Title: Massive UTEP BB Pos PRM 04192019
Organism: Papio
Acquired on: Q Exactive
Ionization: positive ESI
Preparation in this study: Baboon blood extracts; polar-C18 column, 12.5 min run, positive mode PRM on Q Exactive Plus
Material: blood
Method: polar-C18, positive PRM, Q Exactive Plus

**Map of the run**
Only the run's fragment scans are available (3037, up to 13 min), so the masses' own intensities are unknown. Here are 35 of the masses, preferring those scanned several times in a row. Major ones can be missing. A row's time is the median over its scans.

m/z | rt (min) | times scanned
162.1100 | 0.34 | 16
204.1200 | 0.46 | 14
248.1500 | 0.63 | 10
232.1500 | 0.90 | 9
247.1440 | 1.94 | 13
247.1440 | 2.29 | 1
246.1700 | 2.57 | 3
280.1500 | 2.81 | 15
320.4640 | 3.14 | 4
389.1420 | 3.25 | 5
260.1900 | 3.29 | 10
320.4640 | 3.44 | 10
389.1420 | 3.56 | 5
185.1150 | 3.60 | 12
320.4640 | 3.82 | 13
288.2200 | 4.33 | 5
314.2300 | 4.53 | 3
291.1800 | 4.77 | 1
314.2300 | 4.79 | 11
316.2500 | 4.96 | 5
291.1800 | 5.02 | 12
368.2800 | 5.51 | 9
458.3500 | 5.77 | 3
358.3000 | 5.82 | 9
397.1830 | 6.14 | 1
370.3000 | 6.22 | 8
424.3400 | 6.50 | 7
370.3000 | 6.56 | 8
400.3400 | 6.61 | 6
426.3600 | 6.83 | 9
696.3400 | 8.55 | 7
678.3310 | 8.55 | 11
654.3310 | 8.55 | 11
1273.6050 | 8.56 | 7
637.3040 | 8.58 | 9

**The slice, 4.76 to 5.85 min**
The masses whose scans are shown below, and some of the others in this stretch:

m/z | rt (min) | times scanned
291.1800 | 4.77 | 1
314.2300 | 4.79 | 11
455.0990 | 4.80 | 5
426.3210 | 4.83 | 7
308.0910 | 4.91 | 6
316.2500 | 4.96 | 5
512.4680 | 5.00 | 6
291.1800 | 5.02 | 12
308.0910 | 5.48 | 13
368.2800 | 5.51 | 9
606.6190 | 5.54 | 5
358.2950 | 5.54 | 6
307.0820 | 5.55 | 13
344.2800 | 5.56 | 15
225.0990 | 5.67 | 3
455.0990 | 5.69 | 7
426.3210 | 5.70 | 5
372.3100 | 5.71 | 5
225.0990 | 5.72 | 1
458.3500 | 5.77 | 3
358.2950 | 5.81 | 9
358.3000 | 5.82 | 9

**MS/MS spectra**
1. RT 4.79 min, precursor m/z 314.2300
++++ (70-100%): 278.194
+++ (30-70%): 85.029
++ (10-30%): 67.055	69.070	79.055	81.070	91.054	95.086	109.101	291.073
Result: Ion formula probably C17H32NO4+. A better scan would help confirm this.
Fragment ions: 109.101: C8H13+; 95.086: C7H11+; 91.054: C7H7+; 85.029: C4H5O2+; 81.070: C6H9+; 79.055: C6H7+; 69.070: C5H9+; 67.055: C5H7+

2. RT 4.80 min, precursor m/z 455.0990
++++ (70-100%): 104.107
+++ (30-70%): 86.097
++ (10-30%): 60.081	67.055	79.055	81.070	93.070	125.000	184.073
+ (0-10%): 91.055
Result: Small ions: 104.107 C5H14NO+, 93.070 C7H9+, 91.055 C7H7+, 86.097 C5H12N+, 81.070 C6H9+, 79.055 C6H7+, 67.055 C5H7+, 60.081 C3H10N+.

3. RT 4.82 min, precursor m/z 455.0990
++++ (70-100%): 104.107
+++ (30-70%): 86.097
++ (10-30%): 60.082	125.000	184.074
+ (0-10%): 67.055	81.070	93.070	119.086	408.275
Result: Small ions: 104.107 C5H14NO+, 93.070 C7H9+, 86.097 C5H12N+, 81.070 C6H9+, 67.055 C5H7+, 60.082 C3H10N+.

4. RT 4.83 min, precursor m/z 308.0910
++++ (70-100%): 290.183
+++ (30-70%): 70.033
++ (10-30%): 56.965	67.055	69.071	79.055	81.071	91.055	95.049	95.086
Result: Small ions: 95.086 C7H11+, 91.055 C7H7+, 81.071 C6H9+, 79.055 C6H7+, 69.071 C5H9+, 67.055 C5H7+.

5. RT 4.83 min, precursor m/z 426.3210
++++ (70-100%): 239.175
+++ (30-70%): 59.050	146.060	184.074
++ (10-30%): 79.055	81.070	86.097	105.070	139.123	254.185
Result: Small ions: 86.097 C5H12N+, 81.070 C6H9+, 79.055 C6H7+, 59.050 C3H7O+.

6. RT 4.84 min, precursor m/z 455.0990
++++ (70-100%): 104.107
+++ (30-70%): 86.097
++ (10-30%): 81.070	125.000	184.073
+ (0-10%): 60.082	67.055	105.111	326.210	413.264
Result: Small ions: 104.107 C5H14NO+, 86.097 C5H12N+, 81.070 C6H9+, 60.082 C3H10N+.

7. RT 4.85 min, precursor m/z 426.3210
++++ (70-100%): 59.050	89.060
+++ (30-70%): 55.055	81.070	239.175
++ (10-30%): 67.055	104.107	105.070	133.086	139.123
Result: Ion formula probably C24H44NO5+.
Fragment ions: 105.070: C8H9+; 81.070: C6H9+; 67.055: C5H7+; 59.050: C3H7O+; 55.055: C4H7+

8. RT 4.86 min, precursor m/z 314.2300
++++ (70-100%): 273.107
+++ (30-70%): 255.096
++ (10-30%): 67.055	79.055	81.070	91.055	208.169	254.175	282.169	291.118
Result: Ion formula probably C17H32NO4+. A better scan would help confirm this. Much of the strong signal is not assigned to this ion.

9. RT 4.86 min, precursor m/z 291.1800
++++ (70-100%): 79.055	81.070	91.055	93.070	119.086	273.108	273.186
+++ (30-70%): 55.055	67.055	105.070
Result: Ion formula probably C14H27O6+.
Fragment ions: 119.086: C9H11+; 105.070: C8H9+; 93.070: C7H9+; 91.055: C7H7+; 81.070: C6H9+; 79.055: C6H7+; 67.055: C5H7+; 55.055: C4H7+

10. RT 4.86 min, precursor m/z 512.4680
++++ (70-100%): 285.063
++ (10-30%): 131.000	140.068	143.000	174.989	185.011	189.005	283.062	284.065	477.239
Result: No confident match or formula.

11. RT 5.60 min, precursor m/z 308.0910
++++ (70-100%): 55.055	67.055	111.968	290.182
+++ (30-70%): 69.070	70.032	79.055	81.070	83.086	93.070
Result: Small ions: 93.070 C7H9+, 83.086 C6H11+, 81.070 C6H9+, 79.055 C6H7+, 69.070 C5H9+, 67.055 C5H7+, 55.055 C4H7+.

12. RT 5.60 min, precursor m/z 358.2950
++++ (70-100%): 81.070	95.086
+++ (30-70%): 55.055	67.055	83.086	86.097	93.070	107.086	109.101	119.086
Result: Ion formula probably C20H40NO4+. A better scan would help confirm this.
Fragment ions: 119.086: C9H11+; 109.101: C8H13+; 107.086: C8H11+; 95.086: C7H11+; 93.070: C7H9+; 86.097: C5H12N+; 83.086: C6H11+; 81.070: C6H9+; 67.055: C5H7+; 55.055: C4H7+

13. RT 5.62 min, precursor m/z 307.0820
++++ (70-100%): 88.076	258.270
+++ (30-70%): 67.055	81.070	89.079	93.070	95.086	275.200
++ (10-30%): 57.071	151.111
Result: Small ions: 95.086 C7H11+, 93.070 C7H9+, 88.076 C4H10NO+, 81.070 C6H9+, 67.055 C5H7+, 57.071 C4H9+.

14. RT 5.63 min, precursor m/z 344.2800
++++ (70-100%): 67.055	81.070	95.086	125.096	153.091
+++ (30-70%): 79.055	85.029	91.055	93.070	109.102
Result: Ion formula probably C19H38NO4+.
Fragment ions: 153.091: C9H13O2+; 125.096: C8H13O+; 109.102: C8H13+; 95.086: C7H11+; 93.070: C7H9+; 91.055: C7H7+; 85.029: C4H5O2+; 81.070: C6H9+; 79.055: C6H7+; 67.055: C5H7+

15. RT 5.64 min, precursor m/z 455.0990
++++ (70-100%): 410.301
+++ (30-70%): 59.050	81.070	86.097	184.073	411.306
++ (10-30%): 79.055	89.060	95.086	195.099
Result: Small ions: 95.086 C7H11+, 89.060 C4H9O2+, 86.097 C5H12N+, 81.070 C6H9+, 79.055 C6H7+, 59.050 C3H7O+.

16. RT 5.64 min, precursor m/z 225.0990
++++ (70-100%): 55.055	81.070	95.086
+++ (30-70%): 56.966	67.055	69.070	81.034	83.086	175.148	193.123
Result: Candidate ion formulas, none certain: C9H13N4O3+ 0.18. Small ions: 95.086 C7H11+, 83.086 C6H11+, 81.070 C6H9+, 69.070 C5H9+, 67.055 C5H7+, 55.055 C4H7+.

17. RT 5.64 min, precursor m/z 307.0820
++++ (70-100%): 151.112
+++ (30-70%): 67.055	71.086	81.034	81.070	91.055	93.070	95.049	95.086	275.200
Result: Small ions: 95.086 C7H11+, 93.070 C7H9+, 91.055 C7H7+, 81.070 C6H9+, 71.086 C5H11+, 67.055 C5H7+.

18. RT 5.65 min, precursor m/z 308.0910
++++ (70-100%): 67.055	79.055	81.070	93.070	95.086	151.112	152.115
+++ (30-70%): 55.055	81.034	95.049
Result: Small ions: 95.086 C7H11+, 93.070 C7H9+, 81.070 C6H9+, 79.055 C6H7+, 67.055 C5H7+, 55.055 C4H7+.

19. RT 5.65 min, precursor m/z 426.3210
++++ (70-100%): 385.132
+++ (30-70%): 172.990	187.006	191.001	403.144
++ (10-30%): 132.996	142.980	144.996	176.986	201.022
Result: Composition C24H44NO5+; not identified further. A better scan would help confirm this. Much of the strong signal is not assigned to this ion.

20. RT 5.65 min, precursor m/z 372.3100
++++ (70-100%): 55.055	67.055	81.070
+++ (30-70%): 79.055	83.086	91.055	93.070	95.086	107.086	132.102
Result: Ion formula probably C21H42NO4+. Class: Fatty Acyls.
Fragment ions: 132.102: C6H14NO2+; 107.086: C8H11+; 95.086: C7H11+; 93.070: C7H9+; 91.055: C7H7+; 83.086: C6H11+; 81.070: C6H9+; 79.055: C6H7+; 67.055: C5H7+; 55.055: C4H7+

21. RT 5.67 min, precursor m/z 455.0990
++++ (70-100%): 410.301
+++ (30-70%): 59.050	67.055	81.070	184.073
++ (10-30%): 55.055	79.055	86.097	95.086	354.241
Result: Small ions: 95.086 C7H11+, 86.097 C5H12N+, 81.070 C6H9+, 79.055 C6H7+, 67.055 C5H7+, 59.050 C3H7O+, 55.055 C4H7+.

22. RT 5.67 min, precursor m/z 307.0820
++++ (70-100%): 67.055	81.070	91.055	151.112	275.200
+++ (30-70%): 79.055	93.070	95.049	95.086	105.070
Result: Small ions: 105.070 C8H9+, 95.086 C7H11+, 93.070 C7H9+, 91.055 C7H7+, 81.070 C6H9+, 79.055 C6H7+, 67.055 C5H7+.

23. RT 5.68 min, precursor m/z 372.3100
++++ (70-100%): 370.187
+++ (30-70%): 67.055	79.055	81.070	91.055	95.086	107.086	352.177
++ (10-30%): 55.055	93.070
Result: Ion formula probably C21H42NO4+.
Fragment ions: 107.086: C8H11+; 95.086: C7H11+; 93.070: C7H9+; 91.055: C7H7+; 81.070: C6H9+; 79.055: C6H7+; 67.055: C5H7+; 55.055: C4H7+

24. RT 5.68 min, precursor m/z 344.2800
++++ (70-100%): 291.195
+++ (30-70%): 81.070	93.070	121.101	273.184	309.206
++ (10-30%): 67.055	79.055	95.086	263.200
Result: Composition C19H38NO4+; not identified further. A better scan would help confirm this.
Fragment ions: 263.200: C17H27O2+; 121.101: C9H13+; 95.086: C7H11+; 93.070: C7H9+; 81.070: C6H9+; 79.055: C6H7+; 67.055: C5H7+

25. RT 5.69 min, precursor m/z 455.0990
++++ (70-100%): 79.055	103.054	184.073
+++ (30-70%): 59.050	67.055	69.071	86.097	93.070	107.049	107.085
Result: Small ions: 103.054 C8H7+, 93.070 C7H9+, 86.097 C5H12N+, 79.055 C6H7+, 69.071 C5H9+, 67.055 C5H7+, 59.050 C3H7O+.

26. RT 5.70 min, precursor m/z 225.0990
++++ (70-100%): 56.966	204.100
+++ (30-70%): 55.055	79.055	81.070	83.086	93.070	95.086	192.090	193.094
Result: Small ions: 95.086 C7H11+, 93.070 C7H9+, 83.086 C6H11+, 81.070 C6H9+, 79.055 C6H7+, 55.055 C4H7+.

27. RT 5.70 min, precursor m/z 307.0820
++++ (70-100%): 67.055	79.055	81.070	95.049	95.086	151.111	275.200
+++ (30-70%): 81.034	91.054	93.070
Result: Ion formula probably C15H15O7+. This spectrum alone may not be enough to confirm it.
Fragment ions: 95.086: C7H11+; 95.049: C6H7O+; 93.070: C7H9+; 91.054: C7H7+; 81.070: C6H9+; 81.034: C5H5O+; 79.055: C6H7+; 67.055: C5H7+

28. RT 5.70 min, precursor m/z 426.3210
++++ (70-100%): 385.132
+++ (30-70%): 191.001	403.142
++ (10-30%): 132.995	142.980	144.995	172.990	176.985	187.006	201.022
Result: Composition C24H44NO5+; not identified further. A better scan would help confirm this. Much of the strong signal is not assigned to this ion.

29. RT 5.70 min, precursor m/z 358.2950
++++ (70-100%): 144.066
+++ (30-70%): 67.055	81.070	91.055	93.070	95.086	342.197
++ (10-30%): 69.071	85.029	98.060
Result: Ion formula probably C20H40NO4+. A better scan would help confirm this.
Fragment ions: 144.066: C6H10NO3+; 98.060: C5H8NO+; 95.086: C7H11+; 93.070: C7H9+; 91.055: C7H7+; 85.029: C4H5O2+; 81.070: C6H9+; 69.071: C5H9+; 67.055: C5H7+

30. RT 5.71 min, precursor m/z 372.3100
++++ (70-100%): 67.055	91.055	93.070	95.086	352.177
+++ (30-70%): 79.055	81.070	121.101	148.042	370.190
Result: Ion formula probably C21H42NO4+.
Fragment ions: 121.101: C9H13+; 95.086: C7H11+; 93.070: C7H9+; 91.055: C7H7+; 81.070: C6H9+; 79.055: C6H7+; 67.055: C5H7+

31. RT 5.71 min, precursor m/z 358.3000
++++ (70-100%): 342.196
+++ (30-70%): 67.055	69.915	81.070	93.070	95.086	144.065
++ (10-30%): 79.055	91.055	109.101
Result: Small ions: 95.086 C7H11+, 93.070 C7H9+, 91.055 C7H7+, 81.070 C6H9+, 79.055 C6H7+, 67.055 C5H7+.

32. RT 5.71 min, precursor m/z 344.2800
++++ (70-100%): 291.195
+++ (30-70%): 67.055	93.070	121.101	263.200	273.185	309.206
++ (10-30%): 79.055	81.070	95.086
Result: Composition C19H38NO4+; not identified further. A better scan would help confirm this.
Fragment ions: 263.200: C17H27O2+; 121.101: C9H13+; 95.086: C7H11+; 93.070: C7H9+; 81.070: C6H9+; 79.055: C6H7+; 67.055: C5H7+

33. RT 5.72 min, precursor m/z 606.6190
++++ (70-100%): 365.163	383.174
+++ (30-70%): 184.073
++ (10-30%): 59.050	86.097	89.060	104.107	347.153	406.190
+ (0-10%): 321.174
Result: Small ions: 104.107 C5H14NO+, 89.060 C4H9O2+, 86.097 C5H12N+, 59.050 C3H7O+.

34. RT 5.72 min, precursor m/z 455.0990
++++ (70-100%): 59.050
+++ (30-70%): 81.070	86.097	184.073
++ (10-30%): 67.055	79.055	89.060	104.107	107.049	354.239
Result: Small ions: 104.107 C5H14NO+, 89.060 C4H9O2+, 86.097 C5H12N+, 81.070 C6H9+, 79.055 C6H7+, 67.055 C5H7+, 59.050 C3H7O+.

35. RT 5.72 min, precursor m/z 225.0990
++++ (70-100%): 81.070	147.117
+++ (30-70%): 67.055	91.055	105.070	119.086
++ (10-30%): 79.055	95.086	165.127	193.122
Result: Small ions: 119.086 C9H11+, 105.070 C8H9+, 95.086 C7H11+, 91.055 C7H7+, 81.070 C6H9+, 79.055 C6H7+, 67.055 C5H7+.

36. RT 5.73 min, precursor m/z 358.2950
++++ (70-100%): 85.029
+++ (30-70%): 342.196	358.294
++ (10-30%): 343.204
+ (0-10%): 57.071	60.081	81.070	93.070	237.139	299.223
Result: [M+H]+ of CAR 13:0, C20H39NO4 (rule-based lipid annotation). Branching and the place of the chain on the backbone are not determined.
Fragment ions: 358.294: precursor; 299.223: C17H31O4+ (C3H9N lost); 93.070: C7H9+; 85.029: C4H5O2+; 81.070: C6H9+; 60.081: C3H10N+; 57.071: C4H9+

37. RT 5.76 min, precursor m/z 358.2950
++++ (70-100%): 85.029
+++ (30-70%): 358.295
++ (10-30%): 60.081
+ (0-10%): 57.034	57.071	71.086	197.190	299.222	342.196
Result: acylcarnitine; CAR 13:0; C20H39NO4; [M+H]+. Branching and the place of the chain on the backbone are not determined.
Fragment ions: 358.295: precursor; 299.222: C17H31O4+ (C3H9N lost); 85.029: C4H5O2+; 60.081: C3H10N+; 57.071: C4H9+

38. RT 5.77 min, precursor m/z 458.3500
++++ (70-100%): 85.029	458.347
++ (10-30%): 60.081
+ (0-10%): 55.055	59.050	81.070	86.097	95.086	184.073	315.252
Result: [M+H]+ of CAR 18:1;O2, C25H47NO6 (rule-based lipid annotation).
Fragment ions: 458.347: precursor; 315.252: C18H35O4+; 95.086: C7H11+; 86.097: C5H12N+; 85.029: C4H5O2+; 81.070: C6H9+; 60.081: C3H10N+; 59.050: C3H7O+; 55.055: C4H7+

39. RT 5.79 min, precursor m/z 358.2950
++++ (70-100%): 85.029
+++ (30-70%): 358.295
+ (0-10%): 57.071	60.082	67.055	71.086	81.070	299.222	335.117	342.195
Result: Fragments are those of a acylcarnitine. Mass fits CAR 13:0, C20H39NO4, as [M+H]+.
Fragment ions: 358.295: precursor; 299.222: C17H31O4+ (C3H9N lost); 85.029: C4H5O2+; 81.070: C6H9+; 71.086: C5H11+; 67.055: C5H7+; 60.082: C3H10N+; 57.071: C4H9+

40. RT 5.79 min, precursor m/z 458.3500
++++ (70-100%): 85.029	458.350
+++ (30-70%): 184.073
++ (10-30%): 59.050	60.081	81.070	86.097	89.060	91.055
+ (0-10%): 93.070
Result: CAR 18:1;O2, C25H47NO6, [M+H]+; acylcarnitine by its class-specific fragments.
Fragment ions: 458.350: precursor; 93.070: C7H9+; 91.055: C7H7+; 86.097: C5H12N+; 85.029: C4H5O2+; 81.070: C6H9+; 60.081: C3H10N+; 59.050: C3H7O+

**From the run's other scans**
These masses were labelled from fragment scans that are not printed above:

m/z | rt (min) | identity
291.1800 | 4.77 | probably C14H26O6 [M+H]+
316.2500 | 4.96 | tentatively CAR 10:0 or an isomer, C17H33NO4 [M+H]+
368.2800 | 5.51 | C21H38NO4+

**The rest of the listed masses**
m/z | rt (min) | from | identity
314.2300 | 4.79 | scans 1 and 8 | tentatively C17H32NO4+
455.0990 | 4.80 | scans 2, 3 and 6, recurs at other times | unlabelled (perhaps background, or a peak's tail)
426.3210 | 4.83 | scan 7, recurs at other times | tentatively C24H44NO5+ (perhaps background, or a peak's tail)
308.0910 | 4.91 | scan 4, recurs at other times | unlabelled (perhaps background, or a peak's tail)
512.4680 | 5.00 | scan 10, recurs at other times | unlabelled (perhaps background, or a peak's tail)
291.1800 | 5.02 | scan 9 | tentatively C14H27O6+
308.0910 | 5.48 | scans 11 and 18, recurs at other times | unlabelled (perhaps background, or a peak's tail)
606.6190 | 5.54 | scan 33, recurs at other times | unlabelled (perhaps background, or a peak's tail)
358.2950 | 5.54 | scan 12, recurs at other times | tentatively C20H40NO4+ (perhaps background, or a peak's tail)
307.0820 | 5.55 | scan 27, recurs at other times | tentatively C15H15O7+ (perhaps background, or a peak's tail)
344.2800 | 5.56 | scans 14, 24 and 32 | tentatively C19H38NO4+
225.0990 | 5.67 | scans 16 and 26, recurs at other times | unlabelled (perhaps background, or a peak's tail)
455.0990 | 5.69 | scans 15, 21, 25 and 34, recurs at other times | unlabelled (perhaps background, or a peak's tail)
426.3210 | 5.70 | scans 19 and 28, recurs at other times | probably C24H44NO5+ (the spectrum may be mixed) (perhaps background, or a peak's tail)
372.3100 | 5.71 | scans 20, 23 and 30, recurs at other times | tentatively C21H42NO4+ (perhaps background, or a peak's tail)
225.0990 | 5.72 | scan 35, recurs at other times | unlabelled (perhaps background, or a peak's tail)
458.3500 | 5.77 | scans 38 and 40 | CAR 18:1;O2, C25H47NO6 [M+H]+
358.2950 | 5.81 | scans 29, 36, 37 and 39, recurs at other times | CAR 13:0, C20H39NO4 [M+H]+ (perhaps background, or a peak's tail)
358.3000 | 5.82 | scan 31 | unlabelled